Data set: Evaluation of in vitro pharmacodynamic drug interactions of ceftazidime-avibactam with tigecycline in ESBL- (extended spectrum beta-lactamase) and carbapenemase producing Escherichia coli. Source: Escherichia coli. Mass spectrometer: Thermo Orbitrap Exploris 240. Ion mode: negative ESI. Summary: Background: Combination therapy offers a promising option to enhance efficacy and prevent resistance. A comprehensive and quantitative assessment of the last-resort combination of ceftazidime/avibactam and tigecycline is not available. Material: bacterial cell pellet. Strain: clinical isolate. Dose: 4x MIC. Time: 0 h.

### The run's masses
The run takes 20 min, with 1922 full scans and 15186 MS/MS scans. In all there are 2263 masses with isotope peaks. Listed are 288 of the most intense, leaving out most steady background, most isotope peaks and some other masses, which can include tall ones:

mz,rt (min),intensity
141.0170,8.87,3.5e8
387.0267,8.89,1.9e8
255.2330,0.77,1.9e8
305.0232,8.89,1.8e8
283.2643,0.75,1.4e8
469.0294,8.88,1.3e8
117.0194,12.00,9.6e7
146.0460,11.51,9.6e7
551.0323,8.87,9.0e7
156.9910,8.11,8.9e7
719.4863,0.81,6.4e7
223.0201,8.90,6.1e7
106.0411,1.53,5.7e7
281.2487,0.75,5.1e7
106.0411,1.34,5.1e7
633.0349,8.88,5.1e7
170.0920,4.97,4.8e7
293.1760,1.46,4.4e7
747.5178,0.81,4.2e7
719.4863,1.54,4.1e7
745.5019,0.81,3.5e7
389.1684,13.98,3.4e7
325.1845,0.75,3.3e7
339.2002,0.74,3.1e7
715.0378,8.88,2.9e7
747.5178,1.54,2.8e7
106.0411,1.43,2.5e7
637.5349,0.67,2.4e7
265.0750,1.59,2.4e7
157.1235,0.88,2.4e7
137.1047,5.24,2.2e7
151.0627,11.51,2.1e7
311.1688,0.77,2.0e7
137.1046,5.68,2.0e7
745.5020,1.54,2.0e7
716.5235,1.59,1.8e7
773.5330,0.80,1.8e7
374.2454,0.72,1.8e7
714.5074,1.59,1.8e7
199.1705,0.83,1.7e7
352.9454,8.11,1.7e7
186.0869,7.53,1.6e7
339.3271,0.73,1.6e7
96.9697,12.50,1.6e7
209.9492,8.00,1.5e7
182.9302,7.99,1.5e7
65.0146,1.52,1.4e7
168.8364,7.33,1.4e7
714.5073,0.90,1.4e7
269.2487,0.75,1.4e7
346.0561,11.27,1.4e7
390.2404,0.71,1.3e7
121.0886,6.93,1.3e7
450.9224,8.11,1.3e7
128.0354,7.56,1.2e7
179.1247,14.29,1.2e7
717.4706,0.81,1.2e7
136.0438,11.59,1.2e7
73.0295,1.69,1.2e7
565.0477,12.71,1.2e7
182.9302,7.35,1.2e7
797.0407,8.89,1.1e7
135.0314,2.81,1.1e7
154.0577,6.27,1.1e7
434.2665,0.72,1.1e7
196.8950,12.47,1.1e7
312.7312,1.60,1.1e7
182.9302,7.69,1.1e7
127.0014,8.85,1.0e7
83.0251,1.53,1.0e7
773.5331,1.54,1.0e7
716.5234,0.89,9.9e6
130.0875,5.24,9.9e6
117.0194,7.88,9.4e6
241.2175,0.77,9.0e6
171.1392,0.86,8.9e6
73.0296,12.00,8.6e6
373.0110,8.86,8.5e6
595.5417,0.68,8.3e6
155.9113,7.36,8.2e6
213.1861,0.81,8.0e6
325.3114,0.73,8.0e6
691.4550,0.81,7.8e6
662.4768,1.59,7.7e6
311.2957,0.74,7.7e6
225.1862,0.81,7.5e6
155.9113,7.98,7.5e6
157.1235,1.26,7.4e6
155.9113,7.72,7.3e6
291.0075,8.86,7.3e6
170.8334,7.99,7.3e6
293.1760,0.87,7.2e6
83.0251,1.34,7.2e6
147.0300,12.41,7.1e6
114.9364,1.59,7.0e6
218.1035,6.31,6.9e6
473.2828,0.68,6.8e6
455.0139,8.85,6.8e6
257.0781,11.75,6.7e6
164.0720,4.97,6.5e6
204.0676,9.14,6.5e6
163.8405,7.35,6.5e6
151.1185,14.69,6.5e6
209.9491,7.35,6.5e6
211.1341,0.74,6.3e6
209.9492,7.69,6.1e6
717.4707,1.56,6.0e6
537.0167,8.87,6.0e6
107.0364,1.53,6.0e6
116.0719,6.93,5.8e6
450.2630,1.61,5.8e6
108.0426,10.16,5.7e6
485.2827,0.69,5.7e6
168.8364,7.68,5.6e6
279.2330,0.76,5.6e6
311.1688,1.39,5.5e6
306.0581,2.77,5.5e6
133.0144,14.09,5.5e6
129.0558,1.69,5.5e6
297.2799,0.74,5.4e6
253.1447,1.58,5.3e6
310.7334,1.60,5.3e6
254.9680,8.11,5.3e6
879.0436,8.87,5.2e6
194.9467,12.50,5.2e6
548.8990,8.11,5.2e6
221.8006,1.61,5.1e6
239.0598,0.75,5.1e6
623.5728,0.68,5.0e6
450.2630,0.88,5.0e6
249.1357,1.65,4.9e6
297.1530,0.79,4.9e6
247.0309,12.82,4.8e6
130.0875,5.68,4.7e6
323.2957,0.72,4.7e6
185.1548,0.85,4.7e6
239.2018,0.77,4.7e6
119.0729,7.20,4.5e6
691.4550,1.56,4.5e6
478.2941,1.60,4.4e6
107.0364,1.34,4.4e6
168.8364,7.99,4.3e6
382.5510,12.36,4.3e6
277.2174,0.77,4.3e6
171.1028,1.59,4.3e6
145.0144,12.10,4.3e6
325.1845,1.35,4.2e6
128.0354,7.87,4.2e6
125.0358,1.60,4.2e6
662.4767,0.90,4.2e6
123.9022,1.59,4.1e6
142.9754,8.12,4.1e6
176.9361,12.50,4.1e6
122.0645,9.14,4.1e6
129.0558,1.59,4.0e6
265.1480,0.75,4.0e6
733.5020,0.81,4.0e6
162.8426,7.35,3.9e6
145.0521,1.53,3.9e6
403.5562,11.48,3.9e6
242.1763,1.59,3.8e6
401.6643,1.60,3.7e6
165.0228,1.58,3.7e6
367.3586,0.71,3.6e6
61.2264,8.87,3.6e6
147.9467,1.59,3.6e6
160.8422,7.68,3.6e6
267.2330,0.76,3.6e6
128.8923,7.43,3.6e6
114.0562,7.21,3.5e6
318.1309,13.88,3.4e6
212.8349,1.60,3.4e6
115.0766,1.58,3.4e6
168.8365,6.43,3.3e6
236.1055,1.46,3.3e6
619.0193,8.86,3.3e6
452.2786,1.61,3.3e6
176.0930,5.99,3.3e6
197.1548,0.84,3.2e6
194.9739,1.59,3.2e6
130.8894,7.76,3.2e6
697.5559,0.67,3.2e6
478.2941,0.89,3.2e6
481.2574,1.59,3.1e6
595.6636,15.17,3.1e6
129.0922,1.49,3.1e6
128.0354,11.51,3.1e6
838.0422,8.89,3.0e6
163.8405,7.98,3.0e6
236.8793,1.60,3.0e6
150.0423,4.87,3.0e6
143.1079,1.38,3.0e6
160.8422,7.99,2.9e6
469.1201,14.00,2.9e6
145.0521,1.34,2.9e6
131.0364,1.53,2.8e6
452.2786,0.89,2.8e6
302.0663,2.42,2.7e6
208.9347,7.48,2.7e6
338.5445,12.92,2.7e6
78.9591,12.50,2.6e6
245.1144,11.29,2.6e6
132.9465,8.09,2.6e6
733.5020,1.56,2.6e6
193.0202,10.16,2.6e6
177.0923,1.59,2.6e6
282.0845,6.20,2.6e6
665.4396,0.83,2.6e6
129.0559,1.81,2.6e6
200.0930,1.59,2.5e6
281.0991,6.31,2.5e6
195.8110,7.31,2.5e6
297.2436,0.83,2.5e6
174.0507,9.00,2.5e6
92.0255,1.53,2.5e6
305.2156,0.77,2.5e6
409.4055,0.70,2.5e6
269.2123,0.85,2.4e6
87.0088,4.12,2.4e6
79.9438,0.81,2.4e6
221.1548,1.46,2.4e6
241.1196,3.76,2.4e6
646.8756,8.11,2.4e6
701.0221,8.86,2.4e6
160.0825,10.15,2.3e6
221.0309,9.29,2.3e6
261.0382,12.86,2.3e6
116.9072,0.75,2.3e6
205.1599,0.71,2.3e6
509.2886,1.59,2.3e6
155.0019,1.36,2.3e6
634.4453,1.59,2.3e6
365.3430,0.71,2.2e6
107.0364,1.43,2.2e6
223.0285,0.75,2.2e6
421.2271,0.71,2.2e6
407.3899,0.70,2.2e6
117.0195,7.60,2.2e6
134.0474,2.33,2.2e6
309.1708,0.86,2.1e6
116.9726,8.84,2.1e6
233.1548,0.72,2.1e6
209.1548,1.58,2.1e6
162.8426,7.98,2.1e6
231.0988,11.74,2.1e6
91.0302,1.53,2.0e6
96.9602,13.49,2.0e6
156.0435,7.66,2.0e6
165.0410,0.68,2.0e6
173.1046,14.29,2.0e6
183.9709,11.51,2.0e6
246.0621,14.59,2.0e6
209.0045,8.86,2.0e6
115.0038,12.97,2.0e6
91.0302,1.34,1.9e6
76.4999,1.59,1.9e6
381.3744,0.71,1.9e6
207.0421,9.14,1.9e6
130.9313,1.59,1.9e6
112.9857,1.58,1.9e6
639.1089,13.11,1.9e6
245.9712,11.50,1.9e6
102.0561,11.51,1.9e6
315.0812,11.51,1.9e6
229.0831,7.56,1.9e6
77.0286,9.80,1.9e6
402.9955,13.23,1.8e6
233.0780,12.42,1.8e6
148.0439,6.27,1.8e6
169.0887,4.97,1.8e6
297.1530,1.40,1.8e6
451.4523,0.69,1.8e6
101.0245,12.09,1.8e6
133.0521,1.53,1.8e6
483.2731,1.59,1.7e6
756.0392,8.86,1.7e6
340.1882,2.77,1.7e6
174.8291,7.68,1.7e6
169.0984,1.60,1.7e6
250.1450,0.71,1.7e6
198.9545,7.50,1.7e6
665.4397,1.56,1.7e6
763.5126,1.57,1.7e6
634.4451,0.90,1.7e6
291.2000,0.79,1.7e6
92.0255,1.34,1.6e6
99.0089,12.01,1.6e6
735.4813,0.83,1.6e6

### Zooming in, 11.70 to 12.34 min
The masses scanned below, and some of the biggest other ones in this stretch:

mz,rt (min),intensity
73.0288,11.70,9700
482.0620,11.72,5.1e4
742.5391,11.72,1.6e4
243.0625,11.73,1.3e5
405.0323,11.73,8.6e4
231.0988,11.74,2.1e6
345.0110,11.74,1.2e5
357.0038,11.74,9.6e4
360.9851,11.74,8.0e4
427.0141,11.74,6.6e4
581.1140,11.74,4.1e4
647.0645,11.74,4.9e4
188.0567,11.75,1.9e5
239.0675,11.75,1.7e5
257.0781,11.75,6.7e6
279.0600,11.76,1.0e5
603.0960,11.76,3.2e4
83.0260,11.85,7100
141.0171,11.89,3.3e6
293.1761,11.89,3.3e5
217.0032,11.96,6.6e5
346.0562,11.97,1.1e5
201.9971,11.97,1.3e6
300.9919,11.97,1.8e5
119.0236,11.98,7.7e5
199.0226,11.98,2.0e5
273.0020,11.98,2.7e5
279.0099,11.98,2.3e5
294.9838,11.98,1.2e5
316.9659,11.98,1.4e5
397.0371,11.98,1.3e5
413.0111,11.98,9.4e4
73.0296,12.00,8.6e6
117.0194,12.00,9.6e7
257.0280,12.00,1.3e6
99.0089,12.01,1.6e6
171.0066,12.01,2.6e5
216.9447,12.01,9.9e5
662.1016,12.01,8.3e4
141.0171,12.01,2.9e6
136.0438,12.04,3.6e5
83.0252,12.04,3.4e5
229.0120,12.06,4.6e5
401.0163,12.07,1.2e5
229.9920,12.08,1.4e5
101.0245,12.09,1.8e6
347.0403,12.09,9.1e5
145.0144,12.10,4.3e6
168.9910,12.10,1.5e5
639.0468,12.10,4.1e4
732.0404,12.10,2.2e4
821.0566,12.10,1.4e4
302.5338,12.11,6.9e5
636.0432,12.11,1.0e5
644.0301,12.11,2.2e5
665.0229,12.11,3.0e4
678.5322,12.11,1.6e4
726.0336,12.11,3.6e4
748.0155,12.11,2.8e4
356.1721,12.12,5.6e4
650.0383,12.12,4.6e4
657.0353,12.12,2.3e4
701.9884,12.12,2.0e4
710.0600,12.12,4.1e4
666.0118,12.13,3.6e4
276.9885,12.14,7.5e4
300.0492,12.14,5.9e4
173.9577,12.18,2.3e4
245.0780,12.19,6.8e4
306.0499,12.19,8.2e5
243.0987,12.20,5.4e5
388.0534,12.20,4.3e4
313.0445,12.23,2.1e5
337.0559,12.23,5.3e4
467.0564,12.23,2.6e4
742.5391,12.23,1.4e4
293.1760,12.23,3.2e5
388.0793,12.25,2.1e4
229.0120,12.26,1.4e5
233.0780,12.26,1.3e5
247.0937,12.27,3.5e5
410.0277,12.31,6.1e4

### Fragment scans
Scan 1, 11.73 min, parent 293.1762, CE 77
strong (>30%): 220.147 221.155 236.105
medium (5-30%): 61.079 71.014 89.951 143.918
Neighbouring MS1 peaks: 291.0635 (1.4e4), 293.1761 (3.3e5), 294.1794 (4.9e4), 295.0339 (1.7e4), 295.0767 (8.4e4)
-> Precursor ion composition C17H25O4-; no structure assigned.
Peak formulas, by exact mass:
71.014: C3H3O2-
220.147: C14H20O2-•
221.155: C14H21O2- (loss of C3H4O2)
236.105: C13H16O4-•

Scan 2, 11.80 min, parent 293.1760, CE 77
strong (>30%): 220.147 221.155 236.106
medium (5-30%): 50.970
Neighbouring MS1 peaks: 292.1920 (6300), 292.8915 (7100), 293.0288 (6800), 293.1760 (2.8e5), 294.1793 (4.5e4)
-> Ion C17H25O4-, likely [M-H]- of C17H26O4; structure open. (p = 0.97).
Peak formulas, by exact mass:
220.147: C14H20O2-•
221.155: C14H21O2- (loss of C3H4O2)
236.106: C13H16O4-•
Candidates for C17H26O4 [M-H]-, with the chance of each:
CC(C)(C)C1=CC(O)(CCC(=O)O)C=C(C(C)(C)C)C1=O: 0.36
CCOC(=O)C1=CC(O)(C(C)(C)C)C(=O)C(C(C)(C)C)=C1: 0.04
(3,5-ditert-butyl-4-hydroxyphenyl) 3-hydroxypropanoate, CC(C)(C)c1cc(OC(=O)CCO)cc(C(C)(C)C)c1O: 0.04
something else: 0.56

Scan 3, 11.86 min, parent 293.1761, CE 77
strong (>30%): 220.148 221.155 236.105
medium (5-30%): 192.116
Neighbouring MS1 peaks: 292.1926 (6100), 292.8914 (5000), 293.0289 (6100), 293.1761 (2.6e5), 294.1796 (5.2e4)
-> Ion C17H25O4-, likely [M-H]- of C17H26O4; structure open. (p = 0.97).
Peak formulas, by exact mass:
192.116: C12H16O2-•
220.148: C14H20O2-•
221.155: C14H21O2- (loss of C3H4O2)
Candidates for C17H26O4 [M-H]-, with the chance of each:
CC(C)(C)C1=CC(O)(CCC(=O)O)C=C(C(C)(C)C)C1=O: 0.36
CCOC(=O)C1=CC(O)(C(C)(C)C)C(=O)C(C(C)(C)C)=C1: 0.04
(3,5-ditert-butyl-4-hydroxyphenyl) 3-hydroxypropanoate, CC(C)(C)c1cc(OC(=O)CCO)cc(C(C)(C)C)c1O: 0.04
something else: 0.56

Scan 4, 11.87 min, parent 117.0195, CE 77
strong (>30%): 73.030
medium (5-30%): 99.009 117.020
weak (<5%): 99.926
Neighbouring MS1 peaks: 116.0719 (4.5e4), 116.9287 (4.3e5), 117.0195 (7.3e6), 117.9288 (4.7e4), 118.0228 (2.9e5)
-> [M-H]- of C4H6O4; best candidate, uncertain: Succinic acid, O=C(O)CCC(=O)O. (p = 0.59).
Peak formulas, by exact mass:
73.030: C3H5O2- (loss of CO2)
99.009: C4H3O3- (loss of H2O)
117.020: precursor
Candidates for C4H6O4 [M-H]-, with the chance of each:
Succinic acid, O=C(O)CCC(=O)O: 0.59
something else: 0.41

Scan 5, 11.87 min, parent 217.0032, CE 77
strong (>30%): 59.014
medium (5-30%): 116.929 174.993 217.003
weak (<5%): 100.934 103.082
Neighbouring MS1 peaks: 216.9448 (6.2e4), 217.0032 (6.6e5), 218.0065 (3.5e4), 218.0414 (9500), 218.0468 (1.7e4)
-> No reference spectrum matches. Tentative formulas, best first: C4H11O6P2- 0.16. Precursor loses C2H2O to 174.993.

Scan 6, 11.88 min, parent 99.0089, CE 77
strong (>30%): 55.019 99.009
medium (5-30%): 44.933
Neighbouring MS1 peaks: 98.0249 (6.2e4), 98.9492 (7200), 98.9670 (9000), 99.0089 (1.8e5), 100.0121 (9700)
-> Ion C4H3O3-, likely [M-H]- of C4H4O3; structure open. A better scan would help confirm this. (p = 0.88).
Peak formulas, by exact mass:
55.019: C3H3O- (loss of CO2)
99.009: precursor
Candidates for C4H4O3 [M-H]-, with the chance of each:
Succinic anhydride, O=C1CCC(=O)O1: 0.31
something else: 0.69

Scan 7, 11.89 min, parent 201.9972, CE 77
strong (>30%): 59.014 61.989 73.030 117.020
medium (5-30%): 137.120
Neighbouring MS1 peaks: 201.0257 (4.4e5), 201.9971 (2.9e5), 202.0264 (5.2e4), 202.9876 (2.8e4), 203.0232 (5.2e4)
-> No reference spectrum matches. No formula scored well.

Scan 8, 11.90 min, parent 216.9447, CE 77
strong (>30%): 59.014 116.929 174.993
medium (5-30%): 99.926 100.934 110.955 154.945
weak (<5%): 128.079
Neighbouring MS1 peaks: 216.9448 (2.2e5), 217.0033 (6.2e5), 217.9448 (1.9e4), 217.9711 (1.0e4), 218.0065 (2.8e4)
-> Reads as inorganic or metal-containing ion. (p = 0.80) The spectrum may be mixed.

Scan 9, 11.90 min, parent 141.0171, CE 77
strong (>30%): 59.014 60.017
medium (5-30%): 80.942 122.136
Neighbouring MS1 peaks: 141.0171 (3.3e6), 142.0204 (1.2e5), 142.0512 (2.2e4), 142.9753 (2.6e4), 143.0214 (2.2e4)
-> Best ion formula, uncertain: C4H6NaO4-. Another ion of the same compound would help confirm this. Some main peaks are unassigned, so the spectrum may be mixed.

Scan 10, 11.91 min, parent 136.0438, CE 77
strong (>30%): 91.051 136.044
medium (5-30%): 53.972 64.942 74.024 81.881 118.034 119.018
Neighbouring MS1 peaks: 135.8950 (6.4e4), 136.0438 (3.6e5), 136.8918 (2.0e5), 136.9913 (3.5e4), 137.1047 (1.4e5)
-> Best ion formula, uncertain: C4H10NO2S-.

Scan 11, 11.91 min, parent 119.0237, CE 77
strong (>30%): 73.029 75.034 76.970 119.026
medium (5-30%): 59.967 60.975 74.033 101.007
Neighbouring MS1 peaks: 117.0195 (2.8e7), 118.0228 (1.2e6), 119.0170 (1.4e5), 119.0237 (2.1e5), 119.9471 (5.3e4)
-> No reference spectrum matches. No formula scored well. Precursor loses CO2 to 75.034. The spectrum may be mixed.

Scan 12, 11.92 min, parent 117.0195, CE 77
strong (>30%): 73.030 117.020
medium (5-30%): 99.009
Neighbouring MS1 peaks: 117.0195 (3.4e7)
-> Tentatively Succinic acid, O=C(O)CCC(=O)O or a related isomer (C4H6O4, [M-H]-). (p = 0.62).
Peak formulas, by exact mass:
73.030: C3H5O2- (loss of CO2)
99.009: C4H3O3- (loss of H2O)
117.020: precursor
Candidates for C4H6O4 [M-H]-, with the chance of each:
Succinic acid, O=C(O)CCC(=O)O: 0.44
something else: 0.56

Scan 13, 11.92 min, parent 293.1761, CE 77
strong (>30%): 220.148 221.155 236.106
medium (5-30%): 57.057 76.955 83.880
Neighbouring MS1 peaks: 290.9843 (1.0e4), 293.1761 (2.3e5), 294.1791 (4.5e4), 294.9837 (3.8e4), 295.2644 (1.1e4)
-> Formula only (level 4): ion C17H25O4-; adduct uncertain.
Peak formulas, by exact mass:
220.148: C14H20O2-•
221.155: C14H21O2- (loss of C3H4O2)
236.106: C13H16O4-•

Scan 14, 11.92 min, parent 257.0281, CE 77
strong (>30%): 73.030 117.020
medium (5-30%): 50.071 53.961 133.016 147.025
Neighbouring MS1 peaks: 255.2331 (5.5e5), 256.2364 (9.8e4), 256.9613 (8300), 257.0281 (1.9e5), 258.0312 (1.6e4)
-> Elutes with scan 4, and together they fit one molecule, C4H6O4, as [M-H]- there and [2M+Na-2H]- here. Without that clue: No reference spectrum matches. No formula scored well.

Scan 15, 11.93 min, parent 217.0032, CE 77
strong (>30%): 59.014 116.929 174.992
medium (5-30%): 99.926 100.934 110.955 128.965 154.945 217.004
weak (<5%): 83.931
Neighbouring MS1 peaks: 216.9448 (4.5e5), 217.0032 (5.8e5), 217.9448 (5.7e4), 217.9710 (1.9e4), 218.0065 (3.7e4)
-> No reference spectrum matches. No formula scored well. Precursor loses C2H2O to 174.992.

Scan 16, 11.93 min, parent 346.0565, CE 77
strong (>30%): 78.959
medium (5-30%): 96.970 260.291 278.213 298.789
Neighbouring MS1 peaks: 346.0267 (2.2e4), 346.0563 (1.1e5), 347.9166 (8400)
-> Tentatively adenosine 5'-monophosphate, Nc1ncnc2c1ncn2C1OC(COP(=O)(O)O)C(O)C1O or a related isomer (C10H14N5O7P, [M-H]-). (p = 0.52).
Peak formulas, by exact mass:
78.959: O3P-
96.970: H2O4P-

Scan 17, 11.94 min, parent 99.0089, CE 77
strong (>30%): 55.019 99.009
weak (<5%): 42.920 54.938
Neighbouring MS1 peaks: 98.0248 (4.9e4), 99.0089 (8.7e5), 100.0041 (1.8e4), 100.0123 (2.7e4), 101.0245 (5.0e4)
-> Ion C4H3O3-, likely [M-H]- of C4H4O3; structure open. (p = 0.96).
Peak formulas, by exact mass:
55.019: C3H3O- (loss of CO2)
99.009: precursor
Candidates for C4H4O3 [M-H]-, with the chance of each:
Succinic anhydride, O=C1CCC(=O)O1: 0.08
4-oxooxetane-2-carbaldehyde, O=CC1CC(=O)O1: 0.08
O=C(O)C1=CC1O (in silico): 0.03
O=C(O)C1C2OC21 (in silico): 0.03
something else: 0.78

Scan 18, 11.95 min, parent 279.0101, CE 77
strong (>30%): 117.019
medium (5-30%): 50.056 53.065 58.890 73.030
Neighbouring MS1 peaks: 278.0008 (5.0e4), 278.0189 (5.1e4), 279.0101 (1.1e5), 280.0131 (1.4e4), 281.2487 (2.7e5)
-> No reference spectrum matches. Tentative formulas, best first: C10H12ClO5S- 0.30.

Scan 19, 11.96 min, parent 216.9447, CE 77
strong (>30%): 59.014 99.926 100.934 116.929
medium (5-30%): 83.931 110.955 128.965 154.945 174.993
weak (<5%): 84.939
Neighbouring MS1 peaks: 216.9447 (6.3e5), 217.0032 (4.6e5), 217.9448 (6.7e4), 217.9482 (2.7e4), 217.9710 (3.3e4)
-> Reads as inorganic or metal-containing ion. (p = 0.80)

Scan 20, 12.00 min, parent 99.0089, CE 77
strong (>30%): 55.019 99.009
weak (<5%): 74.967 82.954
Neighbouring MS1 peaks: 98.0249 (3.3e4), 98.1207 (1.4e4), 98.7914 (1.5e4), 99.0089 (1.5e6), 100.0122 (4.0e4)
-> Ion C4H3O3-, likely [M-H]- of C4H4O3; structure open. (p = 0.95).
Peak formulas, by exact mass:
55.019: C3H3O- (loss of CO2)
99.009: precursor
Candidates for C4H4O3 [M-H]-, with the chance of each:
Succinic anhydride, O=C1CCC(=O)O1: 0.34
O=C(O)C1C2OC21 (in silico): 0.03
something else: 0.63

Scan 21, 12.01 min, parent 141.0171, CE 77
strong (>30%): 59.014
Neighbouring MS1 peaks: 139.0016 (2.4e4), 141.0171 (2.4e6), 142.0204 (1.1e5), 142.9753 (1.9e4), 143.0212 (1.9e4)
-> Ion formula C4H6NaO4-; adduct and structure open. Another ion of the same compound would help confirm this. (p = 0.92).
Peak formulas, by exact mass:
59.014: C2H3O2- (loss of C2H3NaO2)

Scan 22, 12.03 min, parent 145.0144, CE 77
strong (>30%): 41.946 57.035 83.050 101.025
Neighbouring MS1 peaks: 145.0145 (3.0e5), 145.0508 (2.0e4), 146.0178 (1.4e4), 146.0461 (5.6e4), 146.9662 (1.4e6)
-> Ion formula C5H5O5-; adduct and structure open. (p = 1.00).
Peak formulas, by exact mass:
57.035: C3H5O- (loss of C2O4)
101.025: C4H5O3- (loss of CO2)

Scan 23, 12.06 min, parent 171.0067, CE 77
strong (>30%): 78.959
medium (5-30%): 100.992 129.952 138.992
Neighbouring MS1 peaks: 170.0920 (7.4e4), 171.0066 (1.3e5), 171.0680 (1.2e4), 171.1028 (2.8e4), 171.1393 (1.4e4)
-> Ion C3H8O6P-, likely [M-H]- of C3H9O6P; structure open. (p = 0.96).
Peak formulas, by exact mass:
78.959: O3P- (loss of C3H8O3)
Candidates for C3H9O6P [M-H]-, with the chance of each:
Glycerol 3-phosphate, O=P(O)(O)OCC(O)CO: 0.36
Glycerol 2-phosphate, O=P(O)(O)OC(CO)CO: 0.09
something else: 0.55

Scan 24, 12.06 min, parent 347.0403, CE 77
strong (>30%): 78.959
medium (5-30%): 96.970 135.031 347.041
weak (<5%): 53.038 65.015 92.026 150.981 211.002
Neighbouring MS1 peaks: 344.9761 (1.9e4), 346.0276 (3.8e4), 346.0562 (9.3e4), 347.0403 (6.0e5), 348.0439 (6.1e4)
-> Inosine-5'-monophosphate, C10H13N4O8P, [M-H]-, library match (level 2). SMILES O=c1nc[nH]c2c1ncn2C1OC(COP(=O)(O)O)C(O)C1O. Belongs to Nucleosides, nucleotides, and analogues > Purine nucleotides.
Peak formulas, by exact mass:
78.959: O3P- metaphosphate
92.026: C4H2N3-
96.970: H2O4P- dihydrogen phosphate
135.031: C5H3N4O-
150.981: C3H4O5P- (loss of C7H8N4O3)
347.041: precursor

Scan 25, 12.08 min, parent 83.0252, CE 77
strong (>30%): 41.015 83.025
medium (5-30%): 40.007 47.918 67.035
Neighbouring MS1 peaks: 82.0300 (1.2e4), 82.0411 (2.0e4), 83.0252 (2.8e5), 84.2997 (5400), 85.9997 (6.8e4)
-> Ion formula C3H3N2O-; adduct and structure open. (p = 1.00).
Candidates for C3H4N2O [M-H]-, with the chance of each:
1,3-Dihydroimidazol-2-one, O=c1[nH]cc[nH]1: 0.28
4H-1,3-oxazol-5-imine, N=C1CN=CO1: 0.06
Cyanoacetamide, N#CCC(N)=O: 0.05
something else: 0.61

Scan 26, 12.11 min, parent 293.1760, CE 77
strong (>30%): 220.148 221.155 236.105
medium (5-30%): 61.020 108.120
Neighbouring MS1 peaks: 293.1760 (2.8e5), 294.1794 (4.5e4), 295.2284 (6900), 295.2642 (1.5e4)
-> Ion C17H25O4-, likely [M-H]- of C17H26O4; structure open. (p = 0.97).
Peak formulas, by exact mass:
220.148: C14H20O2-•
221.155: C14H21O2- (loss of C3H4O2)
236.105: C13H16O4-•
Candidates for C17H26O4 [M-H]-, with the chance of each:
CC(C)(C)C1=CC(O)(CCC(=O)O)C=C(C(C)(C)C)C1=O: 0.36
CCOC(=O)C1=CC(O)(C(C)(C)C)C(=O)C(C(C)(C)C)=C1: 0.04
(3,5-ditert-butyl-4-hydroxyphenyl) 3-hydroxypropanoate, CC(C)(C)c1cc(OC(=O)CCO)cc(C(C)(C)C)c1O: 0.04
something else: 0.56

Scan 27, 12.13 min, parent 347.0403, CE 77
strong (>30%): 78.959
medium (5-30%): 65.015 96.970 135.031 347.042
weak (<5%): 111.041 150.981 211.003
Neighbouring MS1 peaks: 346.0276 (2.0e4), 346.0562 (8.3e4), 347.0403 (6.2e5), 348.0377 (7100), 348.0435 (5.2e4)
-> Inosine-5'-monophosphate, C10H13N4O8P, [M-H]-, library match (level 2). SMILES O=c1nc[nH]c2c1ncn2C1OC(COP(=O)(O)O)C(O)C1O Regioisomers cannot be ruled out by MS2. Belongs to Purine nucleotides.
Peak formulas, by exact mass:
78.959: O3P- metaphosphate
96.970: H2O4P- dihydrogen phosphate
211.003: C6H4N4O3P- (loss of C4H8O5)
347.042: precursor

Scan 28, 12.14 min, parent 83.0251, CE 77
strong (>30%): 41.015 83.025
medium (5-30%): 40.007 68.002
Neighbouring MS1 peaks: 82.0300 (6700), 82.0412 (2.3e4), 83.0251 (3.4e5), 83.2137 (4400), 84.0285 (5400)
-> Ion C3H3N2O-, likely [M-H]- of C3H4N2O; structure open. (p = 0.99).
Peak formulas, by exact mass:
68.002: C2N2O-•
83.025: precursor
Candidates for C3H4N2O [M-H]-, with the chance of each:
N-cyanoacetamide, CC(=O)NC#N: 0.43
something else: 0.57

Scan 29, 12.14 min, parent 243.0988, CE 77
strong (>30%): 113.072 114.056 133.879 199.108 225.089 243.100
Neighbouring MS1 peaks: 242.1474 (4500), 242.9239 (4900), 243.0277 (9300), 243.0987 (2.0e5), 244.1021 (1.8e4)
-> Ion C10H15N2O5-, likely [M-H]- of C10H16N2O5; structure open. (p = 1.00). Likely class: Carboxylic acids and derivatives.
Peak formulas, by exact mass:
113.072: C5H9N2O- (loss of C5H6O4)
114.056: C5H8NO2- (loss of C5H7NO3)
199.108: C9H15N2O3- (loss of CO2)
225.089: C10H13N2O4- (loss of H2O)
243.100: precursor
Candidates for C10H16N2O5 [M-H]-, with the chance of each:
Prolylglutamic acid, O=C(O)CCC(NC(=O)C1CCCN1)C(=O)O: 0.48
something else: 0.52

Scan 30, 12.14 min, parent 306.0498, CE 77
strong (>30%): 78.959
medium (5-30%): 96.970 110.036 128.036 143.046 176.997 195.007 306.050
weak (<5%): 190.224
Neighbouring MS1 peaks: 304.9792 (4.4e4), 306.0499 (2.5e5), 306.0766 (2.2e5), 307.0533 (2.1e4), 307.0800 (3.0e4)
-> Neutral formula C9H14N3O7P ([M-H]-); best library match 2'-deoxycytidine 5'-monophosphate, SMILES Nc1ccn(C2CC(O)C(COP(=O)(O)O)O2)c(=O)n1. Class: Pyrimidine nucleotides.
Peak formulas, by exact mass:
78.959: O3P- metaphosphate
96.970: H2O4P- dihydrogen phosphate
110.036: C4H4N3O- (loss of C5H9O6P)
176.997: C5H6O5P- (loss of C4H7N3O2)
195.007: C5H8O6P- (loss of C4H5N3O)
306.050: precursor

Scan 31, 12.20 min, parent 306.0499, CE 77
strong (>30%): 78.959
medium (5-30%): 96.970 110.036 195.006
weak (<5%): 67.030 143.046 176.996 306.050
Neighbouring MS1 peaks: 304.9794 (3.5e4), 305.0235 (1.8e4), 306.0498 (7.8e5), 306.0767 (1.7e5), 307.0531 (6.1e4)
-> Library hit: 2'-deoxycytidine 5'-monophosphate; C9H14N3O7P; [M-H]-; c1(=O)nc(N)ccn1C1CC(O)C(COP(=O)(O)O)O1. Compound class: Nucleosides, nucleotides, and analogues > Pyrimidine nucleotides.
Peak formulas, by exact mass:
67.030: C3H3N2-
78.959: O3P- metaphosphate
96.970: H2O4P- dihydrogen phosphate
110.036: C4H4N3O- (loss of C5H9O6P)
176.996: C5H6O5P- (loss of C4H7N3O2)
195.006: C5H8O6P- (loss of C4H5N3O)
306.050: precursor

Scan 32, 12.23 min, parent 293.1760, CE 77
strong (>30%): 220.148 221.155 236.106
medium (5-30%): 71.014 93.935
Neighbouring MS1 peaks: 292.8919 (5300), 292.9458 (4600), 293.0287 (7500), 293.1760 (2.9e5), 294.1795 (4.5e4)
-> Ion formula C17H25O4-; adduct and structure open. (p = 1.00).
Peak formulas, by exact mass:
71.014: C3H3O2-
220.148: C14H20O2-•
221.155: C14H21O2- (loss of C3H4O2)
236.106: C13H16O4-•

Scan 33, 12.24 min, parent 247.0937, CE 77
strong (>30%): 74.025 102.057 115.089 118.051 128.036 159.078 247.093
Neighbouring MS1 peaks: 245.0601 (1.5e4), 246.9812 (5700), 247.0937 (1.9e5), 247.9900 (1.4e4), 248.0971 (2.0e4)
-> Ion formula C9H15N2O6-; adduct and structure open. (p = 1.00). Likely class: Carboxylic acids and derivatives.
Peak formulas, by exact mass:
74.025: C2H4NO2- (loss of C7H11NO4)
102.057: C4H8NO2- (loss of C5H7NO4)
115.089: C5H11N2O- (loss of C4H4O5)
118.051: C4H8NO3- (loss of C5H7NO3)
128.036: C5H6NO3- (loss of C4H9NO3)
159.078: C6H11N2O3- (loss of C3H4O3)
247.093: precursor

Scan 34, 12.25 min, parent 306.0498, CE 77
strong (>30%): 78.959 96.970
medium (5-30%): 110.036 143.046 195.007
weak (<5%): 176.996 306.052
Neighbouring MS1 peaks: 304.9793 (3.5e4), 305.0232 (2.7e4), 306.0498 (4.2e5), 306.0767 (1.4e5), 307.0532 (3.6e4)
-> [M-H]-, C9H14N3O7P, Nc1ccn(C2CC(O)C(COP(=O)(O)O)O2)c(=O)n1, 2'-deoxycytidine 5'-monophosphate [level 2] A positional isomer or stereoisomer could give the same spectrum. Class: Nucleosides, nucleotides, and analogues > Pyrimidine nucleotides.
Peak formulas, by exact mass:
78.959: O3P- metaphosphate
96.970: H2O4P- dihydrogen phosphate
110.036: C4H4N3O- (loss of C5H9O6P)
176.996: C5H6O5P- (loss of C4H7N3O2)
195.007: C5H8O6P- (loss of C4H5N3O)
306.052: precursor

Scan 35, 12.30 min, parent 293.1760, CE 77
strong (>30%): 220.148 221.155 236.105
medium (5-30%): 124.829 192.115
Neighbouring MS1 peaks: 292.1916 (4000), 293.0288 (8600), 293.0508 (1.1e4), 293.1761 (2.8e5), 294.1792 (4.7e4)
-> The ion is best explained as C17H25O4-.
Peak formulas, by exact mass:
192.115: C12H16O2-•
220.148: C14H20O2-•
221.155: C14H21O2- (loss of C3H4O2)
236.105: C13H16O4-•

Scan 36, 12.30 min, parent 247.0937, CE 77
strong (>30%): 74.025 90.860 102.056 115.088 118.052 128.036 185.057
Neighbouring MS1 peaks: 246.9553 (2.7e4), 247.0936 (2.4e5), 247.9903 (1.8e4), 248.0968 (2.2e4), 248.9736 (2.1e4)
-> Ion formula C9H15N2O6-; adduct and structure open. (p = 1.00). Likely class: Carboxylic acids and derivatives.
Peak formulas, by exact mass:
74.025: C2H4NO2- (loss of C7H11NO4)
102.056: C4H8NO2- (loss of C5H7NO4)
115.088: C5H11N2O- (loss of C4H4O5)
118.052: C4H8NO3- (loss of C5H7NO3)
128.036: C5H6NO3- (loss of C4H9NO3)
185.057: C7H9N2O4- (loss of C2H6O2)

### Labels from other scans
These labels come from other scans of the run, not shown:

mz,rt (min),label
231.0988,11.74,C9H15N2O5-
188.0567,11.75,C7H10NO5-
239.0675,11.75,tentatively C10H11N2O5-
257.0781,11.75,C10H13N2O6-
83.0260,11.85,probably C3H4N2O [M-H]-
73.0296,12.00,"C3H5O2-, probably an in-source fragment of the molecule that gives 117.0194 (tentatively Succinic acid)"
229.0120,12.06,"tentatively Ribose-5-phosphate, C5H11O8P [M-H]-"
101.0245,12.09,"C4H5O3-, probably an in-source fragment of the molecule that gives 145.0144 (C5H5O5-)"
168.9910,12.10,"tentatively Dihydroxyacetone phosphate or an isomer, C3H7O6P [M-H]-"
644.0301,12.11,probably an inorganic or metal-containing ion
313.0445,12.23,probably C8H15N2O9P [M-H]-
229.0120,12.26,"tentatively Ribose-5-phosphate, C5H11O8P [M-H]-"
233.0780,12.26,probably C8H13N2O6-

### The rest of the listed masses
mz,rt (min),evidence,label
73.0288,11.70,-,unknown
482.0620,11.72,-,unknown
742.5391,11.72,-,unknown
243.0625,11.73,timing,probably [M+HCOO]- of the molecule that gives 257.0781 (C8H10N2O4)
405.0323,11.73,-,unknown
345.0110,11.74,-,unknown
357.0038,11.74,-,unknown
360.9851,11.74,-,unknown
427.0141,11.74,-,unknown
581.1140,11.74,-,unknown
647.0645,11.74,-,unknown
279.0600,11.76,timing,probably [M-H+CH3COONa]- of the molecule that gives 257.0781 (C8H10N2O4)
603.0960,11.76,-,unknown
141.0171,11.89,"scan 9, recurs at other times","tentatively C4H6NaO4- (the spectrum may be mixed) (perhaps background, or a peak's tail)"
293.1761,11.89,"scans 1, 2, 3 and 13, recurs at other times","probably C17H26O4 [M-H]- (perhaps background, or a peak's tail)"
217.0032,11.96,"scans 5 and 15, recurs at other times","unknown (perhaps background, or a peak's tail)"
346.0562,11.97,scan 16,"tentatively adenosine 5'-monophosphate or an isomer, C10H14N5O7P [M-H]-"
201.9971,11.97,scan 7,unknown
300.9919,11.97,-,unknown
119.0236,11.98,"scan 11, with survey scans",probably an isotope peak of 117.0194
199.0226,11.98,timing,probably [M-H+CH3COONa]- of the molecule that gives 117.0194 (tentatively Succinic acid)
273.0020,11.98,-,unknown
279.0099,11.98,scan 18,unknown
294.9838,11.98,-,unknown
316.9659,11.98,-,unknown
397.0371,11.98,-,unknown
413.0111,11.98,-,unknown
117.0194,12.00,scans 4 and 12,"tentatively Succinic acid, C4H6O4 [M-H]-"
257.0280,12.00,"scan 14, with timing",probably [2M+Na-2H]- of the molecule that gives 117.0194 (tentatively Succinic acid)
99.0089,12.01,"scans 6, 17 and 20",probably C4H4O3 [M-H]-
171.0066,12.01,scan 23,probably C3H9O6P [M-H]-
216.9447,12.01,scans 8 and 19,probably an inorganic or metal-containing ion
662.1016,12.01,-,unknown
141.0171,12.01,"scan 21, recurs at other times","probably C4H6NaO4- (perhaps background, or a peak's tail)"
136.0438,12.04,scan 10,tentatively C4H10NO2S-
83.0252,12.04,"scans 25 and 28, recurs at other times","probably C3H4N2O [M-H]- (perhaps background, or a peak's tail)"
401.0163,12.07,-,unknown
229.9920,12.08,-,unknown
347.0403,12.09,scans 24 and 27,"putatively Inosine-5'-monophosphate, C10H13N4O8P [M-H]-"
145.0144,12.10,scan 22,C5H5O5-
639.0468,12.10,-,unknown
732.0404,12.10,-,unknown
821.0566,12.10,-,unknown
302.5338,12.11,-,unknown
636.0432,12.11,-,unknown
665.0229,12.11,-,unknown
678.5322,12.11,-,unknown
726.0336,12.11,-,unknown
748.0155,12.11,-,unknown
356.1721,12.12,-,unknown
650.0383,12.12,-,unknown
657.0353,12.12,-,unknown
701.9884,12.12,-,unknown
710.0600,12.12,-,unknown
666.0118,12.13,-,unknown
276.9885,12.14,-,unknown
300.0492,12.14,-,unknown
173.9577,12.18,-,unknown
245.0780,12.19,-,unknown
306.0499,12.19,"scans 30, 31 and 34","putatively 2'-deoxycytidine 5'-monophosphate, C9H14N3O7P [M-H]-"
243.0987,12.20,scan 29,probably C10H16N2O5 [M-H]-
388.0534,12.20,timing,probably [M-H+CH3COONa]- of the molecule that gives 306.0499 (putatively 2'-deoxycytidine 5'-monophosphate)
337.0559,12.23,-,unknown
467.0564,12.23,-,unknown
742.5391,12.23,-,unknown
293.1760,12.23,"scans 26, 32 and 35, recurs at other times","probably C17H26O4 [M-H]- (perhaps background, or a peak's tail)"
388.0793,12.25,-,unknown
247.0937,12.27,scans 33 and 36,C9H15N2O6-
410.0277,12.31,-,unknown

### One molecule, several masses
- At 11.75 min, 3 masses probably come from one molecule, C8H10N2O4: 257.0781 [M+CH3COO]-, 243.0625 [M+HCOO]- and 279.0600 [M-H+CH3COONa]-.
- At 12.00 min, 4 masses probably come from one molecule, tentatively Succinic acid (C4H6O4): 117.0194 [M-H]-, 199.0226 [M-H+CH3COONa]-, 257.0280 [2M+Na-2H]- and 73.0296 fragment.
- At 12.19 min, 2 masses probably come from one molecule, putatively 2'-deoxycytidine 5'-monophosphate (C9H14N3O7P): 306.0499 [M-H]- and 388.0534 [M-H+CH3COONa]-.